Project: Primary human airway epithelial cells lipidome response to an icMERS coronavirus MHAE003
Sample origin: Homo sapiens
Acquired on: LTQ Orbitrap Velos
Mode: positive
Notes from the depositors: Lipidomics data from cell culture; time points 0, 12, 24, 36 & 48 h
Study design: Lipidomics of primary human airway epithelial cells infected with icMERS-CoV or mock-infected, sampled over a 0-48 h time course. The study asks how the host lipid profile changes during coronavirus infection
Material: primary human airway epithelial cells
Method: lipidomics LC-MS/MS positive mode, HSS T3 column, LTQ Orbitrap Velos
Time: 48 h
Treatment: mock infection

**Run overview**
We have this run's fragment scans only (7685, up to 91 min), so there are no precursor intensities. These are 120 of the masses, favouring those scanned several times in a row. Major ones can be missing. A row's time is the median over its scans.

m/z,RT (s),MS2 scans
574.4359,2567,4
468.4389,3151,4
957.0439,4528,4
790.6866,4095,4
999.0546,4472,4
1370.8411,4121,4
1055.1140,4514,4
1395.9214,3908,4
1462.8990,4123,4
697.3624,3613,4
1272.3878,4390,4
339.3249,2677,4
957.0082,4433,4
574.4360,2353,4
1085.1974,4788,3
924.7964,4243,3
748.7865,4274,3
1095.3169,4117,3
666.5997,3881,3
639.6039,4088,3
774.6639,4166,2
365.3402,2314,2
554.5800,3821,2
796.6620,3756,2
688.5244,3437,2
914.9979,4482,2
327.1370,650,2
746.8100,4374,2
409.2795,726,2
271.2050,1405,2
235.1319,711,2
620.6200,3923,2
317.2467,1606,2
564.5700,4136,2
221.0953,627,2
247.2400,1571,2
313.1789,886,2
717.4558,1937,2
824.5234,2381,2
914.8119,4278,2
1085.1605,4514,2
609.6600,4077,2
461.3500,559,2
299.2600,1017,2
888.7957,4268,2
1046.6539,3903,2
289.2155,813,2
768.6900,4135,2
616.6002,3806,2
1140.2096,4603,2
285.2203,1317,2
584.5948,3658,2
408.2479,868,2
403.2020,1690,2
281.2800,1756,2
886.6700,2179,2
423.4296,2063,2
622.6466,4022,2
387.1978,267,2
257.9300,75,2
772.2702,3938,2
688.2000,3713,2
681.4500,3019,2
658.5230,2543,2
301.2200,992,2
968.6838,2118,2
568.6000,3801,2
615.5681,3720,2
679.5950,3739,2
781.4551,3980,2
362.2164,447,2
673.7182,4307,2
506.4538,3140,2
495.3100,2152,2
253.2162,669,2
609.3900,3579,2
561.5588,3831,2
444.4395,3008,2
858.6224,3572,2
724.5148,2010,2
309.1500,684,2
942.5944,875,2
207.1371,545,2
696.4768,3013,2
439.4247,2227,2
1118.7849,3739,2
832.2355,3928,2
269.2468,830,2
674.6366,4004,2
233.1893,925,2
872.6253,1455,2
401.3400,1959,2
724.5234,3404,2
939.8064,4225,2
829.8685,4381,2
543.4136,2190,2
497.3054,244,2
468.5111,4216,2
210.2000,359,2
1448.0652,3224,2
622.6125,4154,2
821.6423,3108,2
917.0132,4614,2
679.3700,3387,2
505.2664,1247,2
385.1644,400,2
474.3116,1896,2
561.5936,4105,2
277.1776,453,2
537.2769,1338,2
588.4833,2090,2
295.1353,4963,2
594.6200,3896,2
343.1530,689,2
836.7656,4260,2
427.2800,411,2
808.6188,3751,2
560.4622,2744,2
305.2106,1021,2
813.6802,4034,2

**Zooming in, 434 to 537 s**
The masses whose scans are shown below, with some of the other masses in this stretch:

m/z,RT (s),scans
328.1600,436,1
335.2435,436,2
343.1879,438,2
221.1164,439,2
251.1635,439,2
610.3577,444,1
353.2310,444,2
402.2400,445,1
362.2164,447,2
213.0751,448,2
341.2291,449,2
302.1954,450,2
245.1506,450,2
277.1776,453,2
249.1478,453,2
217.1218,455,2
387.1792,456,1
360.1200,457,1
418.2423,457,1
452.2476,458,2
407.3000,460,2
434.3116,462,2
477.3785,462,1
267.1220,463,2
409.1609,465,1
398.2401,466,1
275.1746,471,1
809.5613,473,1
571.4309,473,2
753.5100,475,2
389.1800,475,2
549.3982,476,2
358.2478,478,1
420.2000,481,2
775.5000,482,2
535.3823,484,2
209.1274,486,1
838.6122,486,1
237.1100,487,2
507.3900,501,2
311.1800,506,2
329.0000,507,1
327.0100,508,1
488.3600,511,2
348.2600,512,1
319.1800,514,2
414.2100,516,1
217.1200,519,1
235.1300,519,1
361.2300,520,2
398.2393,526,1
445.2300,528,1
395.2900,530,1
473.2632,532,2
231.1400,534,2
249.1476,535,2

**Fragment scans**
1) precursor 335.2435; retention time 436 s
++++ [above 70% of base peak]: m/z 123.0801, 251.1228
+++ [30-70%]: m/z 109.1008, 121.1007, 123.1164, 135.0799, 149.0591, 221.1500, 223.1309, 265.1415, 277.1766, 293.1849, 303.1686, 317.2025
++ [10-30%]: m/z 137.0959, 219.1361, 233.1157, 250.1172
By mass alone: 123.1164 C9H15+, 121.1007 C9H13+, 109.1008 C8H13+.

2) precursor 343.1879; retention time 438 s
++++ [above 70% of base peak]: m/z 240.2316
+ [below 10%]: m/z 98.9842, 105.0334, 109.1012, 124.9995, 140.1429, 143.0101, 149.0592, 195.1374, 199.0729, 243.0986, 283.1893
Ion formula probably C14H32O7P+. This scan alone may not settle the call.

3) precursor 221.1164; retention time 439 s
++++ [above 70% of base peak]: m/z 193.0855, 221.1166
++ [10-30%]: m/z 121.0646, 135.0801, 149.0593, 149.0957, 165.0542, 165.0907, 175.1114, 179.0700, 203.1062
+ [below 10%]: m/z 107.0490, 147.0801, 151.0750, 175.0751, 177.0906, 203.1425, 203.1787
Ion formula C13H17O3+; adduct and structure open.
Fragment ions: 107.0490 = C7H7O+ (C6H10O2 lost); 121.0646 = C8H9O+ (C5H8O2 lost); 135.0801 = C9H11O+ (C4H6O2 lost); 147.0801 = C10H11O+ (C3H6O2 lost); 149.0593 = C9H9O2+ (C4H8O lost); 149.0957 = C10H13O+ (C3H4O2 lost); 151.0750 = C9H11O2+ (C4H6O lost); 165.0542 = C9H9O3+ (C4H8 lost); 165.0907 = C10H13O2+ (C3H4O lost); 175.0751 = C11H11O2+ (C2H6O lost); 175.1114 = C12H15O+ (CH2O2 lost); 177.0906 = C11H13O2+ (C2H4O lost); 179.0700 = C10H11O3+ (C3H6 lost); 193.0855 = C11H13O3+ (C2H4 lost); 203.1062 = C13H15O2+ (H2O lost); 221.1166 = precursor

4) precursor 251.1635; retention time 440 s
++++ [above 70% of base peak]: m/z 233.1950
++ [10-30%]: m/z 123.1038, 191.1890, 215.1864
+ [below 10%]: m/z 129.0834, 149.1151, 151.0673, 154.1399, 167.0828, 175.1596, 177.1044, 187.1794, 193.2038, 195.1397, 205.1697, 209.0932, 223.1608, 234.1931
Ion formula C15H23O3+; adduct and structure open. This scan alone may not settle the call. Some main peaks are unassigned, so the spectrum may be mixed.

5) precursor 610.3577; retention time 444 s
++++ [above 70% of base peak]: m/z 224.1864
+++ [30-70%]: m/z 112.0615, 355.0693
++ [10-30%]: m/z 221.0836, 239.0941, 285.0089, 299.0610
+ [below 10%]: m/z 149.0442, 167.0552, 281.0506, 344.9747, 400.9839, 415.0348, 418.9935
Likely siloxane background ion.

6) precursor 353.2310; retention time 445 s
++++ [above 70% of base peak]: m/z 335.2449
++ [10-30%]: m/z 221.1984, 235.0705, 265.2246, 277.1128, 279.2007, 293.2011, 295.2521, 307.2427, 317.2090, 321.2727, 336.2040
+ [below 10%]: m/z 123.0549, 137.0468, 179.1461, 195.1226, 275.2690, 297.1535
Ion formula probably C20H33O5+. This scan alone may not settle the call. Some main peaks are unassigned, so the spectrum may be mixed.

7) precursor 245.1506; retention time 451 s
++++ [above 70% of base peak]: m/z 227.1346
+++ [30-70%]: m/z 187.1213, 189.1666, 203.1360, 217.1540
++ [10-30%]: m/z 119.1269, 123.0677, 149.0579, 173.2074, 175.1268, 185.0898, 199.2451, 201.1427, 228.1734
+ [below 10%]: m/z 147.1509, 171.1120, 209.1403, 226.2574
Ion formula probably C16H21O2+. This scan alone may not settle the call. Some main peaks are unassigned, so the spectrum may be mixed.

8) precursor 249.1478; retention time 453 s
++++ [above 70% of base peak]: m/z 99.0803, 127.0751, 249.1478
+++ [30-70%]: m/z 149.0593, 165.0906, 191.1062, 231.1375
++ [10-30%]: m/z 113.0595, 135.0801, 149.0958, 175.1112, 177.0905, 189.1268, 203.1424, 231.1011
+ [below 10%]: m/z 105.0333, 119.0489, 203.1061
Ion formula C15H21O3+; adduct and structure open.
Fragment ions: 99.0803 = C6H11O+ (C9H10O2 lost); 105.0333 = C7H5O+ (C8H16O2 lost); 113.0595 = C6H9O2+ (C9H12O lost); 119.0489 = C8H7O+ (C7H14O2 lost); 127.0751 = C7H11O2+ (C8H10O lost); 135.0801 = C9H11O+ (C6H10O2 lost); 149.0593 = C9H9O2+ (C6H12O lost); 149.0958 = C10H13O+ (C5H8O2 lost); 165.0906 = C10H13O2+ (C5H8O lost); 175.1112 = C12H15O+ (C3H6O2 lost); 177.0905 = C11H13O2+ (C4H8O lost); 189.1268 = C13H17O+ (C2H4O2 lost); 191.1062 = C12H15O2+ (C3H6O lost); 203.1061 = C13H15O2+ (C2H6O lost); 203.1424 = C14H19O+ (CH2O2 lost); 231.1375 = C15H19O2+ (H2O lost); 249.1478 = precursor

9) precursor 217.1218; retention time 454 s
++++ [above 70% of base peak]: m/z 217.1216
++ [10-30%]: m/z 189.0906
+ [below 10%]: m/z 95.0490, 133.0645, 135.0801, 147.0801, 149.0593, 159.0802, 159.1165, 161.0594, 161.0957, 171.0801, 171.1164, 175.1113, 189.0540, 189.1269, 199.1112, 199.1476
Ion formula C14H17O2+; adduct and structure open.
Fragment ions: 95.0490 = C6H7O+ (C8H10O lost); 133.0645 = C9H9O+ (C5H8O lost); 135.0801 = C9H11O+ (C5H6O lost); 147.0801 = C10H11O+ (C4H6O lost); 149.0593 = C9H9O2+ (C5H8 lost); 159.0802 = C11H11O+ (C3H6O lost); 159.1165 = C12H15+ (C2H2O2 lost); 161.0594 = C10H9O2+ (C4H8 lost); 161.0957 = C11H13O+ (C3H4O lost); 171.0801 = C12H11O+ (C2H6O lost); 171.1164 = C13H15+ (CH2O2 lost); 175.1113 = C12H15O+ (C2H2O lost); 189.0906 = C12H13O2+ (C2H4 lost); 189.1269 = C13H17O+ (CO lost); 199.1112 = C14H15O+ (H2O lost); 217.1216 = precursor

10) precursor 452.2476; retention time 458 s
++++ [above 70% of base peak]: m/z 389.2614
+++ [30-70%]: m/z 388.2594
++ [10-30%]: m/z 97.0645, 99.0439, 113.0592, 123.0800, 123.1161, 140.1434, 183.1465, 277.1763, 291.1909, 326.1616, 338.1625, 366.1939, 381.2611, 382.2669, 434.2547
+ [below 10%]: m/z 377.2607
By mass alone: 140.1434 C9H18N+, 123.1161 C9H15+.

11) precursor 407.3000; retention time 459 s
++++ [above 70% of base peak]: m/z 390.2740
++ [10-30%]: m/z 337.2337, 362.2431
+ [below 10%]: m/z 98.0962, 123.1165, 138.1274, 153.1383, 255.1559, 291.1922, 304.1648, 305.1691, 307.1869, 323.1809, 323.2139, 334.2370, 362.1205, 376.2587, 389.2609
Formula only (level 4): C22H38N4O3, [M+H]+.
Fragment ions: 138.1274 = C9H16N+; 153.1383 = C9H17N2+; 334.2370 = C20H32NO3+ (C2H7N3 lost); 337.2337 = C18H31N3O3+•; 362.2431 = C20H32N3O3+ (C2H7N lost); 376.2587 = C21H34N3O3+ (CH5N lost); 390.2740 = C22H36N3O3+ (NH3 lost)

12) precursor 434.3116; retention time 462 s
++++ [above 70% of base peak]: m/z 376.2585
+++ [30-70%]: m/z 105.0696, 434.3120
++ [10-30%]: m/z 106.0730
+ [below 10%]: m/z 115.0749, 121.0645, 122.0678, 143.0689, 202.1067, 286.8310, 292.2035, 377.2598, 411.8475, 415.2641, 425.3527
By mass alone: 105.0696 C8H9+.

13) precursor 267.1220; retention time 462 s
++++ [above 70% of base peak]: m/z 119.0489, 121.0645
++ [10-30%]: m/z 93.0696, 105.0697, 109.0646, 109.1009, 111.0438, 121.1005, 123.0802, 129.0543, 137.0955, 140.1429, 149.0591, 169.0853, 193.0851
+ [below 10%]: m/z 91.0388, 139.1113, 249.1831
Ion formula C14H19O5+; adduct and structure open.
Fragment ions: 91.0388 = C3H7O3+ (C11H12O2 lost); 93.0696 = C7H9+ (C7H10O5 lost); 105.0697 = C8H9+ (C6H10O5 lost); 109.0646 = C7H9O+ (C7H10O4 lost); 109.1009 = C8H13+ (C6H6O5 lost); 111.0438 = C6H7O2+ (C8H12O3 lost); 119.0489 = C8H7O+ (C6H12O4 lost); 121.0645 = C8H9O+ (C6H10O4 lost); 121.1005 = C9H13+ (C5H6O5 lost); 123.0802 = C8H11O+ (C6H8O4 lost); 129.0543 = C6H9O3+ (C8H10O2 lost); 137.0955 = C9H13O+ (C5H6O4 lost); 139.1113 = C9H15O+ (C5H4O4 lost); 149.0591 = C9H9O2+ (C5H10O3 lost); 169.0853 = C9H13O3+ (C5H6O2 lost); 193.0851 = C11H13O3+ (C3H6O2 lost)

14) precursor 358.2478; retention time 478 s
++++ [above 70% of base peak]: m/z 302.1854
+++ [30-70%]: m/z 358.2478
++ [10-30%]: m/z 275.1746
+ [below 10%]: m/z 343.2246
Ion C21H32N3O2+, likely [M+H]+ of C21H31N3O2; structure open.
Fragment ions: 275.1746 = C16H23N2O2+ (C5H9N lost); 302.1854 = C17H24N3O2+ (C4H8 lost); 358.2478 = precursor

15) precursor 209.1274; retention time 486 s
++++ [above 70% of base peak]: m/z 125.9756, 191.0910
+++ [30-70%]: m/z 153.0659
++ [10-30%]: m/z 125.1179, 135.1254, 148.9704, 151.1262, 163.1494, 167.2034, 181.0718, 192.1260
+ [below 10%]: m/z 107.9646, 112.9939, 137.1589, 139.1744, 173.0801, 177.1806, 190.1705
Ion formula C11H17N2O2+; adduct and structure open. This scan alone may not settle the call. Some main peaks are unassigned, so the spectrum may be mixed.

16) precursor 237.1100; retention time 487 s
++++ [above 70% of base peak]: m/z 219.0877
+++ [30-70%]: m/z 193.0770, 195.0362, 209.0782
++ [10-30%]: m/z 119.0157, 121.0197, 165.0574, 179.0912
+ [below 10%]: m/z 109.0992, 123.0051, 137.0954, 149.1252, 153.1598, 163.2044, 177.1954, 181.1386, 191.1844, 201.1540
Ion formula C13H17O4+; adduct and structure open. This scan alone may not settle the call. Some main peaks are unassigned, so the spectrum may be mixed.

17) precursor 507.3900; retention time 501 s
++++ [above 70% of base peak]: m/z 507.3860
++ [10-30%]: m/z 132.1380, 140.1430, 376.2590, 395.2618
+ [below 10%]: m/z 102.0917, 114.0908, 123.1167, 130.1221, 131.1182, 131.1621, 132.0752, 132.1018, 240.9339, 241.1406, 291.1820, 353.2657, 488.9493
By mass alone: 140.1430 C9H18N+, 132.1380 C7H18NO+, 131.1182 C6H15N2O+, 123.1167 C9H15+, 102.0917 C5H12NO+.

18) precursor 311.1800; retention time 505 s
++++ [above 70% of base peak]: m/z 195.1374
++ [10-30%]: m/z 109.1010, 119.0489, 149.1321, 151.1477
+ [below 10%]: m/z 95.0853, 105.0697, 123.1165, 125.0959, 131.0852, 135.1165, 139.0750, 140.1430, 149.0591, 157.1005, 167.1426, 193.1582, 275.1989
By mass alone: 151.1477 C11H19+, 149.1321 C11H17+, 140.1430 C9H18N+, 131.0852 C10H11+, 123.1165 C9H15+, 109.1010 C8H13+.

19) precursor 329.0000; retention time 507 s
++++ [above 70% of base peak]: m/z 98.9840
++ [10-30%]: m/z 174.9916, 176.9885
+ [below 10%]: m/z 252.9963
Ion C10H14KN2O4S2+, likely [M+K]+ of C10H14N2O4S2; structure open. Likely class: Benzene and substituted derivatives.
Fragment ions: 98.9840 = C2H4KO2+; 176.9885 = C6H6KN2S+ (C4H8O4S lost)

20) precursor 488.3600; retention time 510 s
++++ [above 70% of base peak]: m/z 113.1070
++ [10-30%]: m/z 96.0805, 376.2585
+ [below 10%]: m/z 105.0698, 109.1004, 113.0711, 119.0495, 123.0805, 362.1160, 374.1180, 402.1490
By mass alone: 113.1070 C6H13N2+, 96.0805 C6H10N+.

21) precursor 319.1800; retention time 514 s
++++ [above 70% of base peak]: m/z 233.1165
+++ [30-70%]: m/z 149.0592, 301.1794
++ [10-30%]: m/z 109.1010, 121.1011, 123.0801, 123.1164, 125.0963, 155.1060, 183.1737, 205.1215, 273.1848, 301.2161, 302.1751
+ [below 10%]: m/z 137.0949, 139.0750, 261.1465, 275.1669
By mass alone: 125.0963 C8H13O+, 123.1164 C9H15+, 121.1011 C9H13+, 109.1010 C8H13+.

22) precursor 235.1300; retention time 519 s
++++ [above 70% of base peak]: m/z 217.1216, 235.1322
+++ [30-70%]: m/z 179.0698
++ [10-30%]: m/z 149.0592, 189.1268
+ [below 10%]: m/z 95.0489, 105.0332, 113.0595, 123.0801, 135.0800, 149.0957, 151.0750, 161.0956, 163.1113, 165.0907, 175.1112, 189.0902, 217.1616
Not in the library, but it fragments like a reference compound (CCC=Cc1oc(O)c2c1CCC=C2) offset by +44.0262 = +C2H4O. Formula C14H18O3, [M+H]+. Treat the relationship as a lead only.
Fragment ions: 95.0489 = C6H7O+ (C8H12O2 lost); 105.0332 = C7H5O+ (C7H14O2 lost); 113.0595 = C6H9O2+ (C8H10O lost); 123.0801 = C8H11O+ (C6H8O2 lost); 135.0800 = C9H11O+ (C5H8O2 lost); 149.0592 = C9H9O2+ (C5H10O lost); 149.0957 = C10H13O+ (C4H6O2 lost); 151.0750 = C9H11O2+ (C5H8O lost); 161.0956 = C11H13O+ (C3H6O2 lost); 163.1113 = C11H15O+ (C3H4O2 lost); 165.0907 = C10H13O2+ (C4H6O lost); 175.1112 = C12H15O+ (C2H4O2 lost); 179.0698 = C10H11O3+ (C4H8 lost); 189.0902 = C12H13O2+ (C2H6O lost); 189.1268 = C13H17O+ (CH2O2 lost); 217.1216 = C14H17O2+ (H2O lost); 235.1322 = precursor

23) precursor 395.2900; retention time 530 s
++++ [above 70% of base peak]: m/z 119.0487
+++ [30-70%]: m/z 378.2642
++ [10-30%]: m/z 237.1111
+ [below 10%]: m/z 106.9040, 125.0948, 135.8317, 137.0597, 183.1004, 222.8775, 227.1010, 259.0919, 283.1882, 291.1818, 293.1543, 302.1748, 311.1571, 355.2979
Precursor ion composition C22H39N2O4+; no structure assigned.
Fragment ions: 119.0487 = C8H7O+; 137.0597 = C8H9O2+; 227.1010 = C10H15N2O4+ (C12H24 lost); 237.1111 = C13H17O4+ (C9H22N2 lost); 378.2642 = C22H36NO4+ (NH3 lost)

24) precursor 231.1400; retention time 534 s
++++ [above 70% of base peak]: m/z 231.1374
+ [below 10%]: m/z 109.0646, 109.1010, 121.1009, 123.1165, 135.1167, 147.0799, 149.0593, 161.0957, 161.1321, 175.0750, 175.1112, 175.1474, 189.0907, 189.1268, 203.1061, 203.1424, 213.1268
By mass alone: 123.1165 C9H15+, 109.1010 C8H13+.

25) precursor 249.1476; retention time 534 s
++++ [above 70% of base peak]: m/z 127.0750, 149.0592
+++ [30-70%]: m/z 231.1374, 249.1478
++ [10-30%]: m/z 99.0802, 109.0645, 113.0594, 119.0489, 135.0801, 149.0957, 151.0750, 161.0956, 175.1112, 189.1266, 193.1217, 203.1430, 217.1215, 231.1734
Ion formula C15H21O3+; adduct and structure open.
Fragment ions: 99.0802 = C6H11O+ (C9H10O2 lost); 109.0645 = C7H9O+ (C8H12O2 lost); 113.0594 = C6H9O2+ (C9H12O lost); 119.0489 = C8H7O+ (C7H14O2 lost); 127.0750 = C7H11O2+ (C8H10O lost); 135.0801 = C9H11O+ (C6H10O2 lost); 149.0592 = C9H9O2+ (C6H12O lost); 149.0957 = C10H13O+ (C5H8O2 lost); 151.0750 = C9H11O2+ (C6H10O lost); 161.0956 = C11H13O+ (C4H8O2 lost); 175.1112 = C12H15O+ (C3H6O2 lost); 189.1266 = C13H17O+ (C2H4O2 lost); 193.1217 = C12H17O2+ (C3H4O lost); 203.1430 = C14H19O+ (CH2O2 lost); 217.1215 = C14H17O2+ (CH4O lost); 231.1374 = C15H19O2+ (H2O lost); 249.1478 = precursor

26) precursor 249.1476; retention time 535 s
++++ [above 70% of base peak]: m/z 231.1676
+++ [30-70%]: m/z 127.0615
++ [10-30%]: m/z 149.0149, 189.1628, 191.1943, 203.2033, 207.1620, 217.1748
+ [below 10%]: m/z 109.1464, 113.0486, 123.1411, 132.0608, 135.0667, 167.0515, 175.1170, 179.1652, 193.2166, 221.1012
Ion formula C15H21O3+; adduct and structure open. This scan alone may not settle the call. Some main peaks are unassigned, so the spectrum may be mixed.

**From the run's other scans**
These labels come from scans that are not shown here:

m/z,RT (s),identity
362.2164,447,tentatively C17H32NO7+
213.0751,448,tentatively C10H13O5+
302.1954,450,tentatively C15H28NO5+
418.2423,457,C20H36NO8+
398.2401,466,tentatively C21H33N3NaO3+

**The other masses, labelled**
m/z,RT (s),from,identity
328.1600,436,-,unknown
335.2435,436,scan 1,unknown
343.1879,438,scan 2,tentatively C14H32O7P+
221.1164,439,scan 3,C13H17O3+
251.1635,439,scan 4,probably C15H23O3+ (the spectrum may be mixed)
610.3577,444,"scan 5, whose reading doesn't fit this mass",unknown
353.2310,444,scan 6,tentatively C20H33O5+ (the spectrum may be mixed)
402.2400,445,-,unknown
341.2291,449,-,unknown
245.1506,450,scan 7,tentatively C16H21O2+ (the spectrum may be mixed)
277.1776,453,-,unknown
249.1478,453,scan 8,C15H21O3+
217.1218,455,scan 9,C14H17O2+
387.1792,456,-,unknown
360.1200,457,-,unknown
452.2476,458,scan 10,unknown
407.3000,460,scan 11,probably C22H38N4O3 [M+H]+
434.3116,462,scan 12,unknown
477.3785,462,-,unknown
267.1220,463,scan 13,C14H19O5+
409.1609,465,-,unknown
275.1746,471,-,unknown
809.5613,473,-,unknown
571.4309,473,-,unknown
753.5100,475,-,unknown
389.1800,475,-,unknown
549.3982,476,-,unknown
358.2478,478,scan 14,probably C21H31N3O2 [M+H]+
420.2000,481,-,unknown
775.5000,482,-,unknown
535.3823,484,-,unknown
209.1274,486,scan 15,probably C11H17N2O2+ (the spectrum may be mixed)
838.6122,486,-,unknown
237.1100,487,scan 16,probably C13H17O4+ (the spectrum may be mixed)
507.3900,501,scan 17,unknown
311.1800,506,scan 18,unknown
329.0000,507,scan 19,probably C10H14N2O4S2 [M+K]+
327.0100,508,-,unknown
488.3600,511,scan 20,unknown
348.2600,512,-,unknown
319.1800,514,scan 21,unknown
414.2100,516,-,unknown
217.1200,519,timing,probably [M+H-H2O]+ of the molecule that gives 235.1300 (C14H18O3)
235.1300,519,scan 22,probably C14H18O3 [M+H]+
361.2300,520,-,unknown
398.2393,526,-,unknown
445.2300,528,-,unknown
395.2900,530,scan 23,C22H39N2O4+
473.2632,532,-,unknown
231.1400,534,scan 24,unknown
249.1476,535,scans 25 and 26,C15H21O3+

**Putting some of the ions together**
- At 519 s, 2 masses probably come from one molecule, C14H18O3: 235.1300 [M+H]+ and 217.1200 [M+H-H2O]+.